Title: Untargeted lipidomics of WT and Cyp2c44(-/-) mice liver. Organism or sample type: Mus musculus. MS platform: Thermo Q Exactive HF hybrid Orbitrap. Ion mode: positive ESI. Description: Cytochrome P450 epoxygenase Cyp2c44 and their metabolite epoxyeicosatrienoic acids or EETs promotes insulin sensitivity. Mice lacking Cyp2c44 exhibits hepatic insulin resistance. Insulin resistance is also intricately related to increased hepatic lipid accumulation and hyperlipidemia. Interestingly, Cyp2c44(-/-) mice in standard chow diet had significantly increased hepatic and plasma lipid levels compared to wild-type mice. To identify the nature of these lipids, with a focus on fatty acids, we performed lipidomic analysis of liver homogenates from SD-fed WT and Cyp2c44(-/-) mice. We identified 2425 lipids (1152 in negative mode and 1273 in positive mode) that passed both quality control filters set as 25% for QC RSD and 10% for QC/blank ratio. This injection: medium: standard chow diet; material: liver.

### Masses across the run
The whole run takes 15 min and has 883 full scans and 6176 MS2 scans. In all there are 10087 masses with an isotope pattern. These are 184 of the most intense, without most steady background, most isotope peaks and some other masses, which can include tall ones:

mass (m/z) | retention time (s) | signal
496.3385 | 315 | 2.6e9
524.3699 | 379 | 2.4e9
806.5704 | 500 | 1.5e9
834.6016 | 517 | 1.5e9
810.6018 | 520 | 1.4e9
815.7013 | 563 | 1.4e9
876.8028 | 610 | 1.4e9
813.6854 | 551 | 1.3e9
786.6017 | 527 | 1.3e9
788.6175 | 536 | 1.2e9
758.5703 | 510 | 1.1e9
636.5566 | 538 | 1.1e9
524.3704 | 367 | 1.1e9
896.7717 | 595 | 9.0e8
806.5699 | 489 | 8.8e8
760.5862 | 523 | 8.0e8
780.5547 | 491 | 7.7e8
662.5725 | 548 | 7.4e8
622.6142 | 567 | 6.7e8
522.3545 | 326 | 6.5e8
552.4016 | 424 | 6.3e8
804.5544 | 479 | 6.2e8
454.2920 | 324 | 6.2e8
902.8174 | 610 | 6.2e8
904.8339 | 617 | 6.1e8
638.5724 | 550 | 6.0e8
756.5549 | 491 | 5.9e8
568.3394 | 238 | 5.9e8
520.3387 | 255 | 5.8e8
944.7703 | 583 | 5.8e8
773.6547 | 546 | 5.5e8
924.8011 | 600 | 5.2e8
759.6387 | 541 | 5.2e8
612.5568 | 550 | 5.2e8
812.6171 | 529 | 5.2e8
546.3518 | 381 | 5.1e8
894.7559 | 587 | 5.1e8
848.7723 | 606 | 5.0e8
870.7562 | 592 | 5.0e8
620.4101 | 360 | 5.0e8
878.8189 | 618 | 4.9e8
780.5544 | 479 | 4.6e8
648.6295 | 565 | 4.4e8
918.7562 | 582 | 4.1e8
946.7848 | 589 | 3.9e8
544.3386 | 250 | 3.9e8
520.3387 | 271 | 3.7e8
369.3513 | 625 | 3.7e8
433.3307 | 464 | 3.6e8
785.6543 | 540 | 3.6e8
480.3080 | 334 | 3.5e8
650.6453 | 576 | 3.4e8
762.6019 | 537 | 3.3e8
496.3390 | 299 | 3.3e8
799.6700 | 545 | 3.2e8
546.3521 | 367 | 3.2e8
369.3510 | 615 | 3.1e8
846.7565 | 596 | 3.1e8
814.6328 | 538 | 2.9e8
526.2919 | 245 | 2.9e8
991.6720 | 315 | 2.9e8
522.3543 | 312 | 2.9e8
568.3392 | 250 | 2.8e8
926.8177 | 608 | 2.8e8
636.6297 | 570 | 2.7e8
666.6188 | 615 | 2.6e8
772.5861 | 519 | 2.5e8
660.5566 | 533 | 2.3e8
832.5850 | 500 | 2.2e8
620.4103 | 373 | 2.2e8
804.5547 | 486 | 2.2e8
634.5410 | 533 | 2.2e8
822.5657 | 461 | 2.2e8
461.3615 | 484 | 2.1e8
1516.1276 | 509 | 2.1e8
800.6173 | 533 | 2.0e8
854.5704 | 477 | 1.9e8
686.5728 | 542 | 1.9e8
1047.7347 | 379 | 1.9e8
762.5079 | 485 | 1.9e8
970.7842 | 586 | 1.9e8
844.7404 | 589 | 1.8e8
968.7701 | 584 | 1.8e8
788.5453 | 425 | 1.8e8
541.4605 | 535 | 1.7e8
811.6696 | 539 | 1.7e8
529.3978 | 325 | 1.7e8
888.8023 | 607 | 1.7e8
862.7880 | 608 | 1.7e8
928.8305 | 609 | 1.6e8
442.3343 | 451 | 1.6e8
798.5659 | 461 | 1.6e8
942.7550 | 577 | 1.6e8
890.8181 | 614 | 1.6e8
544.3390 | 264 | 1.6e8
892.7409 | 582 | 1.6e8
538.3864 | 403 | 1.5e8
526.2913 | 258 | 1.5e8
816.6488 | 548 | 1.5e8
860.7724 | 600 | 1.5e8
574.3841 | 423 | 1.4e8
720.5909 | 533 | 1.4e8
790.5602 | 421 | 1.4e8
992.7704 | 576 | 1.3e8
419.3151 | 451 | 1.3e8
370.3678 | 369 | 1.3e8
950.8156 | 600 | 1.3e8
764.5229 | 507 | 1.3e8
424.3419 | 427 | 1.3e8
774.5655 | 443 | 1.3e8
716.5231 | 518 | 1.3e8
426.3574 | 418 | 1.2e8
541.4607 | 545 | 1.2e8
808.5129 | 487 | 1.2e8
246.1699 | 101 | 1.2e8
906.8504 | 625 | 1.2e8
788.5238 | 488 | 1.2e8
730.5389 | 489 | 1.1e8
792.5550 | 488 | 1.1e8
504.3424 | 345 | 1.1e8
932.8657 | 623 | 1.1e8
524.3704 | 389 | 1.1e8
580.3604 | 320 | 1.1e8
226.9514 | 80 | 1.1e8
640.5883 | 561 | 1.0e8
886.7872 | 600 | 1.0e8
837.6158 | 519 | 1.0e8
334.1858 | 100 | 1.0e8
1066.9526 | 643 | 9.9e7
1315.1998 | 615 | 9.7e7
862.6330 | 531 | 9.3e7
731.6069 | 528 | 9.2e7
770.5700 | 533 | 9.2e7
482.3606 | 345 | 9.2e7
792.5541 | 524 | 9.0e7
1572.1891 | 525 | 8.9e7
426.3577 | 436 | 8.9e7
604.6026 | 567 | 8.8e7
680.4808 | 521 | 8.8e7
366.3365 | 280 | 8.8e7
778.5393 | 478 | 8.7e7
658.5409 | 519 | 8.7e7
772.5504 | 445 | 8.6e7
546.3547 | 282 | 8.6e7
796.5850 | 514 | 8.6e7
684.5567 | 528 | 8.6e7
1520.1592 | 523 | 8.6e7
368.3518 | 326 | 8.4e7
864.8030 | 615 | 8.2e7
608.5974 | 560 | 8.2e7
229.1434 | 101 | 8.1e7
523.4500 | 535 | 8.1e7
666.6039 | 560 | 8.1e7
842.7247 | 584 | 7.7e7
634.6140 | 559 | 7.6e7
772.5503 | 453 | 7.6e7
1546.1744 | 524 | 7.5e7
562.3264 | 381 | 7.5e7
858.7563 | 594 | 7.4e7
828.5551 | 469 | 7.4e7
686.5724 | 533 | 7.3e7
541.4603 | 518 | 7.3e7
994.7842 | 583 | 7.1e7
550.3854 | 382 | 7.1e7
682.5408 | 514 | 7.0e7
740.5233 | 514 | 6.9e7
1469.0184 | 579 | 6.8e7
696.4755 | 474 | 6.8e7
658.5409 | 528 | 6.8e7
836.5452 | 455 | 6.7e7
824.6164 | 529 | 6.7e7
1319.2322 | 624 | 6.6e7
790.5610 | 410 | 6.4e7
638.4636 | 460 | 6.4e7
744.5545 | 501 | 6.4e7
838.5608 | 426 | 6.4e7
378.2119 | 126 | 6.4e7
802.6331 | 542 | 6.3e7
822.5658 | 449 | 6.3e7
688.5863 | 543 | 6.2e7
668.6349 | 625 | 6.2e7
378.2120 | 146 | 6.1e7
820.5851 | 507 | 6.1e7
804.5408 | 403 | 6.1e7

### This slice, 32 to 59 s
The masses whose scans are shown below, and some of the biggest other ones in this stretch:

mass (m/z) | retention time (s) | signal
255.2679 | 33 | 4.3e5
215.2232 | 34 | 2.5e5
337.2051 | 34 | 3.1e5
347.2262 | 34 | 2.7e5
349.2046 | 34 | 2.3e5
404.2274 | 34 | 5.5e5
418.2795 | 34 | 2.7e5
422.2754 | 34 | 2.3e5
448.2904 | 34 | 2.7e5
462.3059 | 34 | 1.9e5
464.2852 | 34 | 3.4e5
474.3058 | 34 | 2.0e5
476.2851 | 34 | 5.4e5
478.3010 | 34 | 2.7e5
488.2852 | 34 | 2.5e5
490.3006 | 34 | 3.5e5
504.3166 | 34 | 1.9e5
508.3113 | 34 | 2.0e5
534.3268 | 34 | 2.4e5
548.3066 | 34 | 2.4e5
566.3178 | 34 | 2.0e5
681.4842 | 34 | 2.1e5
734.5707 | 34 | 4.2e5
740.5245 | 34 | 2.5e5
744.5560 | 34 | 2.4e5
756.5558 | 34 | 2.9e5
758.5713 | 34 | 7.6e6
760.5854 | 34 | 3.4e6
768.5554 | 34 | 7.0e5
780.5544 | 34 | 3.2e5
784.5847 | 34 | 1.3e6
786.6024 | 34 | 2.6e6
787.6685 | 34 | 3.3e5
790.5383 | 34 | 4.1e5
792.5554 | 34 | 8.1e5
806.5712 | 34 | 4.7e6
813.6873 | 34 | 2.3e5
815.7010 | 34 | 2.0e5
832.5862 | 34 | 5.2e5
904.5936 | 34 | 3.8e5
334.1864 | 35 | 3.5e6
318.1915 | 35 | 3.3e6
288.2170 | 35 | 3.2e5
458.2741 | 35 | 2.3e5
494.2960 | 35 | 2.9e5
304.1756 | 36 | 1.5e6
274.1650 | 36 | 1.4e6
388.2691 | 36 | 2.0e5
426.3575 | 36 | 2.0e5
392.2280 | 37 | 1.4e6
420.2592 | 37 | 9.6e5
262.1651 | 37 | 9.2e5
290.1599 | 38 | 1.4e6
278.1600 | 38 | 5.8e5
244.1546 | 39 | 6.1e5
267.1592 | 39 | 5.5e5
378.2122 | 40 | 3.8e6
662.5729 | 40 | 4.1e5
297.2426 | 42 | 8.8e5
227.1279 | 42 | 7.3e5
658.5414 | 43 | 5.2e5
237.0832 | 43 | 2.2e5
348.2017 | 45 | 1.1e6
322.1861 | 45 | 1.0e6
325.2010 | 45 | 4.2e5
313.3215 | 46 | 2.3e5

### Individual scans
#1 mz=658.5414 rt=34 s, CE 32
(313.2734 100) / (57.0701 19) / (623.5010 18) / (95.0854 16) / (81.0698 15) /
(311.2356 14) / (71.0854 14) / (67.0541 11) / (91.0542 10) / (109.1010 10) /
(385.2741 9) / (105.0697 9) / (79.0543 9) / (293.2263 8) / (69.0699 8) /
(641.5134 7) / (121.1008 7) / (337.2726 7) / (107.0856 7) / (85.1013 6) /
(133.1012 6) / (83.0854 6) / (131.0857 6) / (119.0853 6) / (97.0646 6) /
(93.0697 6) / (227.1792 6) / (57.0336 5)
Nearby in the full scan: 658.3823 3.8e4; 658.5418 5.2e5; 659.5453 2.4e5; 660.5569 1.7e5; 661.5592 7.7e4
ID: Level 3: DG 16:0_22:6 | C41H68O5 | [M+NH4]+.
Peak formulas, by exact mass: 57.0336 C3H5O+; 57.0701 C4H9+; 67.0541 C5H7+; 69.0699 C5H9+; 71.0854 C5H11+; 79.0543 C6H7+; 81.0698 C6H9+; 83.0854 C6H11+; 85.1013 C6H13+; 91.0542 C7H7+; 93.0697 C7H9+; 95.0854 C7H11+; 97.0646 C6H9O+; 105.0697 C8H9+; 107.0856 C8H11+; 109.1010 C8H13+; 119.0853 C9H11+; 131.0857 C10H11+; 133.1012 C10H13+; 227.1792 C17H23+; 293.2263 C22H29+; 311.2356 C22H31O+; 313.2734 C19H37O3+; 337.2726 C21H37O3+; 385.2741 C25H37O3+; 623.5010 C41H67O4+ (loss of H2O + NH3); 641.5134 C41H69O5+ (loss of NH3)

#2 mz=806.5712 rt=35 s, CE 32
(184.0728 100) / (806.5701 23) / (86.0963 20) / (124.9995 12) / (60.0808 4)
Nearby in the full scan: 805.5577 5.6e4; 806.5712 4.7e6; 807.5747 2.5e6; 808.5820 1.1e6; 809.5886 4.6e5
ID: phosphatidylcholine; PC 38:6; C46H80NO8P; [M+H]+.
Peak formulas, by exact mass: 86.0963 C5H12N+; 124.9995 C2H6O4P+; 184.0728 C5H15NO4P+; 806.5701 precursor

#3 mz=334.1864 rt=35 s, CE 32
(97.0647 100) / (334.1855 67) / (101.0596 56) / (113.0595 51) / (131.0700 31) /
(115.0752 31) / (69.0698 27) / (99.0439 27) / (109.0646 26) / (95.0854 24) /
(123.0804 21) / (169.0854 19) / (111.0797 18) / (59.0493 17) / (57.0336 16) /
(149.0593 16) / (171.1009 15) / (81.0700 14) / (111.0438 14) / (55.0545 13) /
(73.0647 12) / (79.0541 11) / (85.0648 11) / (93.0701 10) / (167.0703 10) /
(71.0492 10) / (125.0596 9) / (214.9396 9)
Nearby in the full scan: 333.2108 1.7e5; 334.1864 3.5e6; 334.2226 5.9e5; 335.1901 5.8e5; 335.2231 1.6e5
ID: Likely formula C15H24O7 ([M+NH4]+, ion C15H28NO7+). (p = 0.91).
Peak formulas, by exact mass: 55.0545 C4H7+; 57.0336 C3H5O+; 59.0493 C3H7O+; 69.0698 C5H9+; 71.0492 C4H7O+; 73.0647 C4H9O+; 79.0541 C6H7+; 81.0700 C6H9+; 85.0648 C5H9O+; 93.0701 C7H9+; 95.0854 C7H11+; 97.0647 C6H9O+; 99.0439 C5H7O2+; 101.0596 C5H9O2+; 109.0646 C7H9O+; 111.0438 C6H7O2+; 111.0797 C7H11O+; 113.0595 C6H9O2+; 115.0752 C6H11O2+; 125.0596 C7H9O2+; 131.0700 C6H11O3+; 149.0593 C9H9O2+; 167.0703 C9H11O3+; 169.0854 C9H13O3+; 171.1009 C9H15O3+; 334.1855 precursor

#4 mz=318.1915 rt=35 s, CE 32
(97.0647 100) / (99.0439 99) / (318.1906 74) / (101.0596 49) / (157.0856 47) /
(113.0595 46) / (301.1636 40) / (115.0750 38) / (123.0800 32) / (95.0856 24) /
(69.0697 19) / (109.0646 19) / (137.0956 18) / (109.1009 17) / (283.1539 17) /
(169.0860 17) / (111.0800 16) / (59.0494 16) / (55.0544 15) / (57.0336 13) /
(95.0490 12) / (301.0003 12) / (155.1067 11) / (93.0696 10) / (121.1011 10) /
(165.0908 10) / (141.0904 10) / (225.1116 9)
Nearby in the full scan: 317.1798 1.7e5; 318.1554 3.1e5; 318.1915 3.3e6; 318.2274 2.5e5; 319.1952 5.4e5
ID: The ion is C15H28NO6+. (p = 0.98).
Peak formulas, by exact mass: 55.0544 C4H7+; 57.0336 C3H5O+; 59.0494 C3H7O+; 69.0697 C5H9+; 93.0696 C7H9+; 95.0490 C6H7O+; 95.0856 C7H11+; 97.0647 C6H9O+; 99.0439 C5H7O2+; 101.0596 C5H9O2+; 109.0646 C7H9O+; 109.1009 C8H13+; 111.0800 C7H11O+; 113.0595 C6H9O2+; 115.0750 C6H11O2+; 137.0956 C9H13O+; 141.0904 C8H13O2+; 155.1067 C9H15O2+; 157.0856 C8H13O3+; 165.0908 C10H13O2+; 169.0860 C9H13O3+; 225.1116 C12H17O4+; 283.1539 C15H23O5+ (loss of H2O + NH3); 301.1636 C15H25O6+ (loss of NH3); 318.1906 precursor

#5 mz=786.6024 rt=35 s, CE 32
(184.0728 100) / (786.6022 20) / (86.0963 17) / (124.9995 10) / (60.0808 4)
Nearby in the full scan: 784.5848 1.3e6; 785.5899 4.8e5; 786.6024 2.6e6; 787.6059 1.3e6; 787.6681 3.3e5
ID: phosphatidylcholine; PC 36:2; C44H84NO8P; [M+H]+. Only the total of carbons and double bonds is known.
Peak formulas, by exact mass: 86.0963 C5H12N+; 124.9995 C2H6O4P+; 184.0728 C5H15NO4P+; 786.6022 precursor

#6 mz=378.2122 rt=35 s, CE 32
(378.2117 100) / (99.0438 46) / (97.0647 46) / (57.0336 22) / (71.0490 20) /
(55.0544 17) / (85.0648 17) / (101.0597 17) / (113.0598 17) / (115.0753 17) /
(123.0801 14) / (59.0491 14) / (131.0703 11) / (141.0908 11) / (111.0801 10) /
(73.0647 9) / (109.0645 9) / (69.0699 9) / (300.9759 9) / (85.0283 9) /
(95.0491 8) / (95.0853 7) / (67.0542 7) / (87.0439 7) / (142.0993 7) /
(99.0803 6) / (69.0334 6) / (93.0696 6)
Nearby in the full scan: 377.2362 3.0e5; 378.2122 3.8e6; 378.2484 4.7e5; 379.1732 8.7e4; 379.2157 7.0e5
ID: The ion is C17H32NO8+. (p = 0.91).
Candidates for C17H28O8 [M+NH4]+, with the chance of each: C(OCC(COCC1CO1)(COCC1CO1)COCC1CO1)C1CO1: 0.12; none of these: 0.88
Peak formulas, by exact mass: 55.0544 C4H7+; 57.0336 C3H5O+; 59.0491 C3H7O+; 67.0542 C5H7+; 69.0334 C4H5O+; 69.0699 C5H9+; 71.0490 C4H7O+; 73.0647 C4H9O+; 85.0283 C4H5O2+; 85.0648 C5H9O+; 87.0439 C4H7O2+; 93.0696 C7H9+; 95.0491 C6H7O+; 95.0853 C7H11+; 97.0647 C6H9O+; 99.0438 C5H7O2+; 99.0803 C6H11O+; 101.0597 C5H9O2+; 109.0645 C7H9O+; 111.0801 C7H11O+; 113.0598 C6H9O2+; 115.0753 C6H11O2+; 131.0703 C6H11O3+; 141.0908 C8H13O2+; 378.2117 precursor

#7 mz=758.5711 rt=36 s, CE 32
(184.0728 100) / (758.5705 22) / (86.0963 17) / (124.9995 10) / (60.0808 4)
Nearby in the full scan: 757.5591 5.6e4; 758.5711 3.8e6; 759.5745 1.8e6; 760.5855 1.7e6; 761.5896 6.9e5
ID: [M+H]+ of PC 34:2, C42H80NO8P (rule-based lipid annotation).
Peak formulas, by exact mass: 86.0963 C5H12N+; 124.9995 C2H6O4P+; 184.0728 C5H15NO4P+; 758.5705 precursor

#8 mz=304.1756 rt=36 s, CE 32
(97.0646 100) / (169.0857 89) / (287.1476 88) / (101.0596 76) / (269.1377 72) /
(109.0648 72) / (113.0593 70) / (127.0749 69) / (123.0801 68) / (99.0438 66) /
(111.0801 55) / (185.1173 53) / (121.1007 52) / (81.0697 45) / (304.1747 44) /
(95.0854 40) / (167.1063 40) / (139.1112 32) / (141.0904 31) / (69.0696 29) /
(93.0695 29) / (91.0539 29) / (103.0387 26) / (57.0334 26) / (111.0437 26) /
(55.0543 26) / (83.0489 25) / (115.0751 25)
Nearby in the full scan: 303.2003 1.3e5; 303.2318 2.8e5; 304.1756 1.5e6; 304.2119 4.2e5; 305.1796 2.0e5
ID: Likely formula C14H22O6 ([M+NH4]+, ion C14H26NO6+). (p = 0.96).
Peak formulas, by exact mass: 55.0543 C4H7+; 57.0334 C3H5O+; 69.0696 C5H9+; 81.0697 C6H9+; 83.0489 C5H7O+; 91.0539 C7H7+; 93.0695 C7H9+; 95.0854 C7H11+; 97.0646 C6H9O+; 99.0438 C5H7O2+; 101.0596 C5H9O2+; 103.0387 C4H7O3+; 109.0648 C7H9O+; 111.0437 C6H7O2+; 111.0801 C7H11O+; 113.0593 C6H9O2+; 115.0751 C6H11O2+; 127.0749 C7H11O2+; 139.1112 C9H15O+; 141.0904 C8H13O2+; 167.1063 C10H15O2+; 169.0857 C9H13O3+; 185.1173 C10H17O3+; 269.1377 C14H21O5+ (loss of H2O + NH3); 287.1476 C14H23O6+ (loss of NH3); 304.1747 precursor

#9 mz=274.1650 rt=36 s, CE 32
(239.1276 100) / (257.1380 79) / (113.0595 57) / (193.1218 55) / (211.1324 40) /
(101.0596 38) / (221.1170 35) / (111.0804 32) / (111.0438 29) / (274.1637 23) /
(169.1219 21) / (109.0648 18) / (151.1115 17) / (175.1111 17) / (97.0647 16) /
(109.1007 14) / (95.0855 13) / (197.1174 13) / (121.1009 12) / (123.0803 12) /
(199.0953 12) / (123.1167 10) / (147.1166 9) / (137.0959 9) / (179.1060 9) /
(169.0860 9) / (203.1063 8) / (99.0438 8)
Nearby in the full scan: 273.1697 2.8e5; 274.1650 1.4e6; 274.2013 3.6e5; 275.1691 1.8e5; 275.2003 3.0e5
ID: The ion is C13H24NO5+. (p = 1.00).
Peak formulas, by exact mass: 95.0855 C7H11+; 97.0647 C6H9O+; 99.0438 C5H7O2+; 101.0596 C5H9O2+; 109.0648 C7H9O+; 109.1007 C8H13+; 111.0438 C6H7O2+; 111.0804 C7H11O+; 113.0595 C6H9O2+; 137.0959 C9H13O+; 147.1166 C11H15+; 151.1115 C10H15O+; 169.0860 C9H13O3+; 169.1219 C10H17O2+; 175.1111 C12H15O+; 179.1060 C11H15O2+; 193.1218 C12H17O2+; 197.1174 C11H17O3+ (loss of C2H7NO2); 199.0953 C10H15O4+ (loss of C3H9NO); 203.1063 C13H15O2+; 211.1324 C12H19O3+ (loss of CH5NO2); 221.1170 C13H17O3+ (loss of 2 H2O + NH3); 239.1276 C13H19O4+ (loss of H2O + NH3); 257.1380 C13H21O5+ (loss of NH3); 274.1637 precursor

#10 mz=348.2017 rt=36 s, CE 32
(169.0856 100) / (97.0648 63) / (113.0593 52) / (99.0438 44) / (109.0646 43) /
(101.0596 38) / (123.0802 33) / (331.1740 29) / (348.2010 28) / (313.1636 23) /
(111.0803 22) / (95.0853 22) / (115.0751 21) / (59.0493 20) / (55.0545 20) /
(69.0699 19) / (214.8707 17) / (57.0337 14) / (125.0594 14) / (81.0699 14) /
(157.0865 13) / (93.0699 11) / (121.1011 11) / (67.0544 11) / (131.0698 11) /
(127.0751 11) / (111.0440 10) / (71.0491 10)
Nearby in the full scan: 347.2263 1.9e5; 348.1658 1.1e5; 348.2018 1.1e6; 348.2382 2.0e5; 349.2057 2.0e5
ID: The ion is C16H30NO7+. (p = 0.93).
Peak formulas, by exact mass: 55.0545 C4H7+; 57.0337 C3H5O+; 59.0493 C3H7O+; 67.0544 C5H7+; 69.0699 C5H9+; 71.0491 C4H7O+; 81.0699 C6H9+; 93.0699 C7H9+; 95.0853 C7H11+; 97.0648 C6H9O+; 99.0438 C5H7O2+; 101.0596 C5H9O2+; 109.0646 C7H9O+; 111.0440 C6H7O2+; 111.0803 C7H11O+; 113.0593 C6H9O2+; 115.0751 C6H11O2+; 125.0594 C7H9O2+; 127.0751 C7H11O2+; 131.0698 C6H11O3+; 157.0865 C8H13O3+; 169.0856 C9H13O3+; 313.1636 C16H25O6+ (loss of H2O + NH3); 331.1740 C16H27O7+ (loss of NH3); 348.2010 precursor

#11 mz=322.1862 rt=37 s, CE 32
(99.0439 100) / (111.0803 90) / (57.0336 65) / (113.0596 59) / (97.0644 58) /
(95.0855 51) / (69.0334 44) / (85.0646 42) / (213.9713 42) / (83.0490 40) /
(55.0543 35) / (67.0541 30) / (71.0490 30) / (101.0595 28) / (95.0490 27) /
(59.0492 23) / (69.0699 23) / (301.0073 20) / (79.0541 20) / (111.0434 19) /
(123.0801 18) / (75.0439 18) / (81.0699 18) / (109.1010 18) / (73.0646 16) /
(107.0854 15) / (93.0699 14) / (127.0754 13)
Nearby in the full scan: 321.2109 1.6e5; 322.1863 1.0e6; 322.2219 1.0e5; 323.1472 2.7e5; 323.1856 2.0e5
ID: Likely formula C14H24O7 ([M+NH4]+, ion C14H28NO7+). (p = 0.94).
Peak formulas, by exact mass: 55.0543 C4H7+; 57.0336 C3H5O+; 59.0492 C3H7O+; 67.0541 C5H7+; 69.0334 C4H5O+; 69.0699 C5H9+; 71.0490 C4H7O+; 73.0646 C4H9O+; 75.0439 C3H7O2+; 79.0541 C6H7+; 81.0699 C6H9+; 83.0490 C5H7O+; 85.0646 C5H9O+; 93.0699 C7H9+; 95.0490 C6H7O+; 95.0855 C7H11+; 97.0644 C6H9O+; 99.0439 C5H7O2+; 101.0595 C5H9O2+; 107.0854 C8H11+; 109.1010 C8H13+; 111.0434 C6H7O2+; 111.0803 C7H11O+; 113.0596 C6H9O2+; 127.0754 C7H11O2+

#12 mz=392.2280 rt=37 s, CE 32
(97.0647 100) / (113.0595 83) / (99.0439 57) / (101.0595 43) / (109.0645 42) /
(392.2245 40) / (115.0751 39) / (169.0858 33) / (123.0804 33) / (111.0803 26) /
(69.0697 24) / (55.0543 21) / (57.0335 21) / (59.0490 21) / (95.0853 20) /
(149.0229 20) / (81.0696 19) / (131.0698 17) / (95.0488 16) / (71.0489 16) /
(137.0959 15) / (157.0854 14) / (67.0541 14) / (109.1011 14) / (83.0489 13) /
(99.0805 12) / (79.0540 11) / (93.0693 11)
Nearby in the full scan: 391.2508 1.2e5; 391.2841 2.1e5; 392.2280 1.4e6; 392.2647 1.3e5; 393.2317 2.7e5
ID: Likely formula C18H30O8 ([M+NH4]+, ion C18H34NO8+). (p = 0.96).
Peak formulas, by exact mass: 55.0543 C4H7+; 57.0335 C3H5O+; 59.0490 C3H7O+; 67.0541 C5H7+; 69.0697 C5H9+; 71.0489 C4H7O+; 79.0540 C6H7+; 81.0696 C6H9+; 83.0489 C5H7O+; 93.0693 C7H9+; 95.0488 C6H7O+; 95.0853 C7H11+; 97.0647 C6H9O+; 99.0439 C5H7O2+; 99.0805 C6H11O+; 101.0595 C5H9O2+; 109.0645 C7H9O+; 109.1011 C8H13+; 111.0803 C7H11O+; 113.0595 C6H9O2+; 115.0751 C6H11O2+; 131.0698 C6H11O3+; 137.0959 C9H13O+; 149.0229 C8H5O3+; 157.0854 C8H13O3+; 169.0858 C9H13O3+; 392.2245 precursor

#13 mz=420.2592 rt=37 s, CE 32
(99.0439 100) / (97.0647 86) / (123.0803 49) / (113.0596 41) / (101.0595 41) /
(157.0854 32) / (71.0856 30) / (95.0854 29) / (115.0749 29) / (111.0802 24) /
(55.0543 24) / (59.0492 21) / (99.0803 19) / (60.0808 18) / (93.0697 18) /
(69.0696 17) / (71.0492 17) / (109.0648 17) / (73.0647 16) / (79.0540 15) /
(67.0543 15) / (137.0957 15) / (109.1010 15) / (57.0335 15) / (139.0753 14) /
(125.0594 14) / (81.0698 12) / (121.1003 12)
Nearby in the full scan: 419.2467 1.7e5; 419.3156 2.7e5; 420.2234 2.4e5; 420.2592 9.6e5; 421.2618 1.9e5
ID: Likely formula C20H34O8 ([M+NH4]+, ion C20H38NO8+). (p = 0.92).
Peak formulas, by exact mass: 55.0543 C4H7+; 57.0335 C3H5O+; 59.0492 C3H7O+; 67.0543 C5H7+; 69.0696 C5H9+; 71.0492 C4H7O+; 71.0856 C5H11+; 73.0647 C4H9O+; 79.0540 C6H7+; 81.0698 C6H9+; 93.0697 C7H9+; 95.0854 C7H11+; 97.0647 C6H9O+; 99.0439 C5H7O2+; 99.0803 C6H11O+; 101.0595 C5H9O2+; 109.0648 C7H9O+; 109.1010 C8H13+; 111.0802 C7H11O+; 113.0596 C6H9O2+; 115.0749 C6H11O2+; 125.0594 C7H9O2+; 137.0957 C9H13O+; 139.0753 C8H11O2+; 157.0854 C8H13O3+

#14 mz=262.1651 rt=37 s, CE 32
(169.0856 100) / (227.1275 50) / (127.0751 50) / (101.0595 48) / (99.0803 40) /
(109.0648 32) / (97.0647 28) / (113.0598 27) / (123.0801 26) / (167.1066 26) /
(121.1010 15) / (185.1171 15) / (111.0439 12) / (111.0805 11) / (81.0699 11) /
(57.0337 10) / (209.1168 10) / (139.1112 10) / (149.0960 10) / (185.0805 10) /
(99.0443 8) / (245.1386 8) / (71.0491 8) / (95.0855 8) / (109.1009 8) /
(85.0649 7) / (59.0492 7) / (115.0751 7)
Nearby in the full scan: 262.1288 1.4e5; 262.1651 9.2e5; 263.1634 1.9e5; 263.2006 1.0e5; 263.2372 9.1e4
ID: The ion is C12H24NO5+. (p = 1.00).
Peak formulas, by exact mass: 57.0337 C3H5O+; 59.0492 C3H7O+; 71.0491 C4H7O+; 81.0699 C6H9+; 85.0649 C5H9O+; 95.0855 C7H11+; 97.0647 C6H9O+; 99.0443 C5H7O2+; 99.0803 C6H11O+; 101.0595 C5H9O2+; 109.0648 C7H9O+; 109.1009 C8H13+; 111.0439 C6H7O2+; 111.0805 C7H11O+; 113.0598 C6H9O2+; 115.0751 C6H11O2+; 127.0751 C7H11O2+; 139.1112 C9H15O+; 149.0960 C10H13O+; 167.1066 C10H15O2+; 169.0856 C9H13O3+; 185.0805 C9H13O4+; 185.1171 C10H17O3+ (loss of C2H7NO2); 209.1168 C12H17O3+ (loss of 2 H2O + NH3); 227.1275 C12H19O4+ (loss of H2O + NH3); 245.1386 C12H21O5+ (loss of NH3)

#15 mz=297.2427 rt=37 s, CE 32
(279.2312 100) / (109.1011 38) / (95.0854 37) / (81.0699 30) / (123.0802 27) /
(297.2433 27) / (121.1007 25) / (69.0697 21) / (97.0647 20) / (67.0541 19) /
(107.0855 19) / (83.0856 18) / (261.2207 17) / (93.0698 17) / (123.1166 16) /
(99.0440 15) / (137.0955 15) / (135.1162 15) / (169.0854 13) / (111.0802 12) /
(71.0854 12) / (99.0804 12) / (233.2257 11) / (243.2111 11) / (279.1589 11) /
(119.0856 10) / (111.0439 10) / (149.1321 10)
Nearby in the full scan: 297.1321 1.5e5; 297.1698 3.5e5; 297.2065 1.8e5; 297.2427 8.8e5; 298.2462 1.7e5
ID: The ion is C18H33O3+. (p = 1.00).
Peak formulas, by exact mass: 67.0541 C5H7+; 69.0697 C5H9+; 71.0854 C5H11+; 81.0699 C6H9+; 83.0856 C6H11+; 93.0698 C7H9+; 95.0854 C7H11+; 97.0647 C6H9O+; 99.0440 C5H7O2+; 99.0804 C6H11O+; 107.0855 C8H11+; 109.1011 C8H13+; 111.0439 C6H7O2+; 111.0802 C7H11O+; 119.0856 C9H11+; 135.1162 C10H15+; 137.0955 C9H13O+; 149.1321 C11H17+; 169.0854 C9H13O3+; 233.2257 C17H29+ (loss of CH2O2 + H2O); 243.2111 C18H27+ (loss of 3 H2O); 261.2207 C18H29O+ (loss of 2 H2O); 279.2312 C18H31O2+ (loss of H2O); 297.2433 precursor

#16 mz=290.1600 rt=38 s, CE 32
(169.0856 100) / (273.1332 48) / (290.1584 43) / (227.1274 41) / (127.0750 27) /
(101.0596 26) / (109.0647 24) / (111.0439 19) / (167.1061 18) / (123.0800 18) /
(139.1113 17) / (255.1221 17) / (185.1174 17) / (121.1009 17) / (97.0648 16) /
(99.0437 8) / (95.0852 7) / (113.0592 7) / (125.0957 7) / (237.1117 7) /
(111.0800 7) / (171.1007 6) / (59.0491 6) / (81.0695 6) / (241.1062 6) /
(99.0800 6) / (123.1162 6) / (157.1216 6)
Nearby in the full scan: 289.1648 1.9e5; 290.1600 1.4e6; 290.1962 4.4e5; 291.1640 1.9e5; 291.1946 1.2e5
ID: The ion is C13H24NO6+. (p = 0.98).
Peak formulas, by exact mass: 59.0491 C3H7O+; 81.0695 C6H9+; 95.0852 C7H11+; 97.0648 C6H9O+; 99.0437 C5H7O2+; 99.0800 C6H11O+; 101.0596 C5H9O2+; 109.0647 C7H9O+; 111.0439 C6H7O2+; 111.0800 C7H11O+; 113.0592 C6H9O2+; 125.0957 C8H13O+; 127.0750 C7H11O2+; 139.1113 C9H15O+; 157.1216 C9H17O2+; 167.1061 C10H15O2+; 169.0856 C9H13O3+; 171.1007 C9H15O3+; 185.1174 C10H17O3+; 227.1274 C12H19O4+ (loss of CH5NO2); 237.1117 C13H17O4+ (loss of 2 H2O + NH3); 241.1062 C12H17O5+; 255.1221 C13H19O5+ (loss of H2O + NH3); 273.1332 C13H21O6+ (loss of NH3); 290.1584 precursor

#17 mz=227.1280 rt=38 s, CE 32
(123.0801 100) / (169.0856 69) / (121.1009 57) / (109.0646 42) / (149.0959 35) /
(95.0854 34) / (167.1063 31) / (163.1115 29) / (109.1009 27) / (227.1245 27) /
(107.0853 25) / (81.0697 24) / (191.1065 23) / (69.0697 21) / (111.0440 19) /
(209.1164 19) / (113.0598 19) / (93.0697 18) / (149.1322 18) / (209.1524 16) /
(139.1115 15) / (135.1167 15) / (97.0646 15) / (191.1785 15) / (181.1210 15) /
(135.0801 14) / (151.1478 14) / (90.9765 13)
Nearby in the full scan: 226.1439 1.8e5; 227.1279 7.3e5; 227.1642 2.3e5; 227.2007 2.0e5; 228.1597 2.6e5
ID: The ion is C12H19O4+. (p = 0.99).
Peak formulas, by exact mass: 69.0697 C5H9+; 81.0697 C6H9+; 93.0697 C7H9+; 95.0854 C7H11+; 97.0646 C6H9O+; 107.0853 C8H11+; 109.0646 C7H9O+; 109.1009 C8H13+; 111.0440 C6H7O2+; 113.0598 C6H9O2+; 135.0801 C9H11O+ (loss of C3H8O3); 135.1167 C10H15+ (loss of C2H4O4); 139.1115 C9H15O+ (loss of C3H4O3); 149.0959 C10H13O+ (loss of C2H6O3); 149.1322 C11H17+ (loss of CH2O4); 163.1115 C11H15O+ (loss of CH2O2 + H2O); 167.1063 C10H15O2+ (loss of C2H4O2); 169.0856 C9H13O3+ (loss of C3H6O); 181.1210 C11H17O2+ (loss of CH2O2); 191.1065 C12H15O2+ (loss of 2 H2O); 209.1164 C12H17O3+ (loss of H2O)

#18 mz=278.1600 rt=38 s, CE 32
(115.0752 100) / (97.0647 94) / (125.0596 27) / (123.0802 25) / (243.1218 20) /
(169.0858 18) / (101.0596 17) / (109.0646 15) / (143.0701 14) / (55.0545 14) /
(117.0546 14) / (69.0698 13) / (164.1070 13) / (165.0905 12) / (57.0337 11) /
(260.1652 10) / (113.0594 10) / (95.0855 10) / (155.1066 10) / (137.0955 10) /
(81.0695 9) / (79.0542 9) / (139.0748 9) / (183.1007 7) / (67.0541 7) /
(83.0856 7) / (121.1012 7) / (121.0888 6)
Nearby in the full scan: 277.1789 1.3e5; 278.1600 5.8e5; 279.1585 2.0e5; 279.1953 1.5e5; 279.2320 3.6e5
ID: Likely formula C12H20O6 ([M+NH4]+, ion C12H24NO6+). (p = 0.91).
Peak formulas, by exact mass: 55.0545 C4H7+; 57.0337 C3H5O+; 67.0541 C5H7+; 69.0698 C5H9+; 79.0542 C6H7+; 81.0695 C6H9+; 83.0856 C6H11+; 95.0855 C7H11+; 97.0647 C6H9O+; 101.0596 C5H9O2+; 109.0646 C7H9O+; 113.0594 C6H9O2+; 115.0752 C6H11O2+; 117.0546 C5H9O3+; 125.0596 C7H9O2+; 137.0955 C9H13O+; 139.0748 C8H11O2+; 143.0701 C7H11O3+; 155.1066 C9H15O2+; 164.1070 C10H14NO+; 165.0905 C10H13O2+; 169.0858 C9H13O3+; 183.1007 C10H15O3+; 243.1218 C12H19O5+ (loss of H2O + NH3)

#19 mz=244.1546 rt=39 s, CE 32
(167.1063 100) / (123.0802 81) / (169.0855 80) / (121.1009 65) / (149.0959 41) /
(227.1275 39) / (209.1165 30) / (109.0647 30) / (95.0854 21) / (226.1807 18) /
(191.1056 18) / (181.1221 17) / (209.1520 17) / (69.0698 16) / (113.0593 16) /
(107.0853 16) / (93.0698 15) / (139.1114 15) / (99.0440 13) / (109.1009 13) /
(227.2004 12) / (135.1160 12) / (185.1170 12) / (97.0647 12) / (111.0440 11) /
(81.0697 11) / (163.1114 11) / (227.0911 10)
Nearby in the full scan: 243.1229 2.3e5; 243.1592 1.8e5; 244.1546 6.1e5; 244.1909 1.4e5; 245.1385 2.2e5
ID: The ion is C12H22NO4+. (p = 1.00).
Peak formulas, by exact mass: 69.0698 C5H9+; 81.0697 C6H9+; 93.0698 C7H9+; 95.0854 C7H11+; 97.0647 C6H9O+; 99.0440 C5H7O2+; 107.0853 C8H11+; 109.0647 C7H9O+; 109.1009 C8H13+; 111.0440 C6H7O2+; 113.0593 C6H9O2+; 135.1160 C10H15+; 139.1114 C9H15O+; 149.0959 C10H13O+; 163.1114 C11H15O+; 167.1063 C10H15O2+ (loss of C2H7NO2); 169.0855 C9H13O3+ (loss of C3H9NO); 181.1221 C11H17O2+ (loss of CH5NO2); 185.1170 C10H17O3+ (loss of C2H5NO); 191.1056 C12H15O2+ (loss of 2 H2O + NH3); 209.1165 C12H17O3+ (loss of H2O + NH3); 227.1275 C12H19O4+ (loss of NH3)

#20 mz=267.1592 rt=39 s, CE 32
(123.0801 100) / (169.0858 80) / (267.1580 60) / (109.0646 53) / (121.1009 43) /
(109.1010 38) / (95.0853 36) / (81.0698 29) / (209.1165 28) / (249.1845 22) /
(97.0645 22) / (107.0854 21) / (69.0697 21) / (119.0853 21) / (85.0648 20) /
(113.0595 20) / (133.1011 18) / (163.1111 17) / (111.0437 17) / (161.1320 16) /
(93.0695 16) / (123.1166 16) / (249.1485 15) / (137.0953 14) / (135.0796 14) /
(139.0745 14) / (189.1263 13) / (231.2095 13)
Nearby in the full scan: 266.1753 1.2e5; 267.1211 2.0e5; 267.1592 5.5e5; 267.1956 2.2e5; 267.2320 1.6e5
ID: The ion is C15H23O4+. (p = 1.00).
Peak formulas, by exact mass: 69.0697 C5H9+; 81.0698 C6H9+; 85.0648 C5H9O+; 93.0695 C7H9+; 95.0853 C7H11+; 97.0645 C6H9O+; 107.0854 C8H11+; 109.0646 C7H9O+; 109.1010 C8H13+; 111.0437 C6H7O2+; 113.0595 C6H9O2+; 119.0853 C9H11+; 133.1011 C10H13+; 135.0796 C9H11O+; 137.0953 C9H13O+; 139.0745 C8H11O2+; 161.1320 C12H17+; 163.1111 C11H15O+; 169.0858 C9H13O3+ (loss of C6H10O); 189.1263 C13H17O+ (loss of C2H6O3); 209.1165 C12H17O3+ (loss of C3H6O); 249.1485 C15H21O3+ (loss of H2O); 267.1580 precursor

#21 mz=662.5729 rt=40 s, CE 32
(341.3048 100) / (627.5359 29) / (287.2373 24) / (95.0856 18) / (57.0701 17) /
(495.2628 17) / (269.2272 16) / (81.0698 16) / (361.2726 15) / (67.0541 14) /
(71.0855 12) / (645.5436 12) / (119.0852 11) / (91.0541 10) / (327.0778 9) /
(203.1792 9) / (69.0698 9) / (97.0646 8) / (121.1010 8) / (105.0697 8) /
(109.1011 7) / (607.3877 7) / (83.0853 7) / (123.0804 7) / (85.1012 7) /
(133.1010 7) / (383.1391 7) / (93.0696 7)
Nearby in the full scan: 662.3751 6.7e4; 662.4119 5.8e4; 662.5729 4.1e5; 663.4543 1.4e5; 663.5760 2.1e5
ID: The fragments point to diacylglycerol: DG 18:0_20:4, C41H72O5, [M+NH4]+.
Peak formulas, by exact mass: 57.0701 C4H9+; 67.0541 C5H7+; 69.0698 C5H9+; 71.0855 C5H11+; 81.0698 C6H9+; 83.0853 C6H11+; 85.1012 C6H13+; 91.0541 C7H7+; 93.0696 C7H9+; 95.0856 C7H11+; 97.0646 C6H9O+; 105.0697 C8H9+; 109.1011 C8H13+; 119.0852 C9H11+; 133.1010 C10H13+; 203.1792 C15H23+; 269.2272 C20H29+; 287.2373 C20H31O+; 341.3048 C21H41O3+; 361.2726 C23H37O3+; 627.5359 C41H71O4+ (loss of H2O + NH3); 645.5436 C41H73O5+ (loss of NH3)

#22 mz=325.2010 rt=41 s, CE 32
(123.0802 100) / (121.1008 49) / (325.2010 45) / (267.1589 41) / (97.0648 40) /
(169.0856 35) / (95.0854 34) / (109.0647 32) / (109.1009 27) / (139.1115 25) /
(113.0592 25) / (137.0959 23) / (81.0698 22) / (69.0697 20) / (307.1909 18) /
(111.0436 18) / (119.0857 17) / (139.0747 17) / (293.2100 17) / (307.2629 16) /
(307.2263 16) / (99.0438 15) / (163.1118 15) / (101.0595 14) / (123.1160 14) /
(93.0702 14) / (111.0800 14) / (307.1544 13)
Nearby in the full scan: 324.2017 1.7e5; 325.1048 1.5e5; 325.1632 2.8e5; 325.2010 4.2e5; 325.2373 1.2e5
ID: The ion is C18H29O5+. (p = 0.99).
Peak formulas, by exact mass: 69.0697 C5H9+; 81.0698 C6H9+; 93.0702 C7H9+; 95.0854 C7H11+; 97.0648 C6H9O+; 99.0438 C5H7O2+; 101.0595 C5H9O2+; 109.0647 C7H9O+; 109.1009 C8H13+; 111.0436 C6H7O2+; 111.0800 C7H11O+; 113.0592 C6H9O2+; 119.0857 C9H11+; 137.0959 C9H13O+; 139.0747 C8H11O2+; 139.1115 C9H15O+; 163.1118 C11H15O+; 169.0856 C9H13O3+; 267.1589 C15H23O4+ (loss of C3H6O); 307.1909 C18H27O4+ (loss of H2O); 325.2010 precursor

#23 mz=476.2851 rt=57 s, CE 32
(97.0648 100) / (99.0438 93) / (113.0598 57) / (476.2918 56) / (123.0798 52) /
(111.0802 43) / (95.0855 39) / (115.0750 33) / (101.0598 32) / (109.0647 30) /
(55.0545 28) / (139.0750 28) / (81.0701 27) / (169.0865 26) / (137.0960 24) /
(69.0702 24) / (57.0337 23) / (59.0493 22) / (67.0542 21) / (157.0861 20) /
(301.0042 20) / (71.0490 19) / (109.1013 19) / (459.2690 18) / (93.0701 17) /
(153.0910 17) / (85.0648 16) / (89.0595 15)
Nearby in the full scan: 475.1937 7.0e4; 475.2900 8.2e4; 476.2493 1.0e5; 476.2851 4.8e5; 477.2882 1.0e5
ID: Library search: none. Ranked ion formulas (unconfirmed): C23H42NO9+ 0.60. Under C23H42NO9+: peaks explained: 169.0865 C9H13O3+, 157.0861 C8H13O3+, 153.0910 C9H13O2+, 139.0750 C8H11O2+, 137.0960 C9H13O+, 115.0750 C6H11O2+, 113.0598 C6H9O2+, 111.0802 C7H11O+, 109.1013 C8H13+, 109.0647 C7H9O+, 101.0598 C5H9O2+, 99.0438 C5H7O2+, 97.0648 C6H9O+, 95.0855 C7H11+, 93.0701 C7H9+, 89.0595 C4H9O2+, 85.0648 C5H9O+, 81.0701 C6H9+, 71.0490 C4H7O+, 69.0702 C5H9+, 67.0542 C5H7+, 59.0493 C3H7O+, 57.0337 C3H5O+, 55.0545 C4H7+.

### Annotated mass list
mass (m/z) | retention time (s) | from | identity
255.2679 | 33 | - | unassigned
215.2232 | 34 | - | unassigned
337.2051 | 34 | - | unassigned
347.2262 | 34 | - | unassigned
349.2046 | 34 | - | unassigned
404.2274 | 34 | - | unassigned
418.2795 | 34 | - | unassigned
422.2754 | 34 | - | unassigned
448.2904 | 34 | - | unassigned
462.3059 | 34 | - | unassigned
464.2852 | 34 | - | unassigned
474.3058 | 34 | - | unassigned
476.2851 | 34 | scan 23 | unassigned
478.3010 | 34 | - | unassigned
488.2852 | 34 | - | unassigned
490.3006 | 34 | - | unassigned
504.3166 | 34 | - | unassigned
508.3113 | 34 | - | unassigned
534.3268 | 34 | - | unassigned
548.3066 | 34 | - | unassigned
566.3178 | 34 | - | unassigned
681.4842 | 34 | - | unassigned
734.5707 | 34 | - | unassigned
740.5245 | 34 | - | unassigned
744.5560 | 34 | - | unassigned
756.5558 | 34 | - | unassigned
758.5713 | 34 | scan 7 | PC 34:2, C42H80NO8P [M+H]+
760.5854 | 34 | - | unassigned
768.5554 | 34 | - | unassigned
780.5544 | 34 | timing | probably [M+Na]+ of the molecule that gives 758.5713 (PC 34:2)
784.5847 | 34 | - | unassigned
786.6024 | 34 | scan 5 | PC 36:2, C44H84NO8P [M+H]+
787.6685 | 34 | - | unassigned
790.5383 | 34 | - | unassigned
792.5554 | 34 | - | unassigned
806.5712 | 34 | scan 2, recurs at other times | PC 38:6, C46H80NO8P [M+H]+ (perhaps background, or a peak's tail)
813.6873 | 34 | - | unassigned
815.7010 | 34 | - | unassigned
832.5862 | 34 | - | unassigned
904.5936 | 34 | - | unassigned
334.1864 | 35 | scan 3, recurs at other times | probably C15H24O7 [M+NH4]+ (perhaps background, or a peak's tail)
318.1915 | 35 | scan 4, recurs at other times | C15H28NO6+ (perhaps background, or a peak's tail)
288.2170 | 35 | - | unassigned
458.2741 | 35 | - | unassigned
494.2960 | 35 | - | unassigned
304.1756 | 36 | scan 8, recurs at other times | probably C14H22O6 [M+NH4]+ (perhaps background, or a peak's tail)
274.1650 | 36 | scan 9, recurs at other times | C13H24NO5+ (perhaps background, or a peak's tail)
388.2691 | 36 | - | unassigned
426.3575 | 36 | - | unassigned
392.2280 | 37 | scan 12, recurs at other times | probably C18H30O8 [M+NH4]+ (perhaps background, or a peak's tail)
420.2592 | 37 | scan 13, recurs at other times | probably C20H34O8 [M+NH4]+ (perhaps background, or a peak's tail)
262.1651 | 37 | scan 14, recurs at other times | C12H24NO5+ (perhaps background, or a peak's tail)
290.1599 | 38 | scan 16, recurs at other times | C13H24NO6+ (perhaps background, or a peak's tail)
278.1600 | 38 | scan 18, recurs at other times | probably C12H20O6 [M+NH4]+ (perhaps background, or a peak's tail)
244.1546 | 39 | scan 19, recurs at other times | C12H22NO4+ (perhaps background, or a peak's tail)
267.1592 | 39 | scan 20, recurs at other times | C15H23O4+ (perhaps background, or a peak's tail)
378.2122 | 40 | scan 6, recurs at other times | C17H32NO8+ (perhaps background, or a peak's tail)
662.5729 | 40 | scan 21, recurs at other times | DG 18:0_20:4, C41H72O5 [M+NH4]+ (perhaps background, or a peak's tail)
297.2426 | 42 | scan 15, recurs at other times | C18H33O3+ (perhaps background, or a peak's tail)
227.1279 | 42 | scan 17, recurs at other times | C12H19O4+ (perhaps background, or a peak's tail)
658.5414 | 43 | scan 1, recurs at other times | DG 16:0_22:6, C41H68O5 [M+NH4]+ (perhaps background, or a peak's tail)
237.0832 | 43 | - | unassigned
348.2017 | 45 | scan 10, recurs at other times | C16H30NO7+ (perhaps background, or a peak's tail)
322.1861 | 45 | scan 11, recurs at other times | probably C14H24O7 [M+NH4]+ (perhaps background, or a peak's tail)
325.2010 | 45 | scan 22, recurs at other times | C18H29O5+ (perhaps background, or a peak's tail)
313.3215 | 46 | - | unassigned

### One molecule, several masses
- At 34 s, 2 masses probably come from one molecule, PC 34:2 (C42H80NO8P): 758.5713 [M+H]+ and 780.5544 [M+Na]+.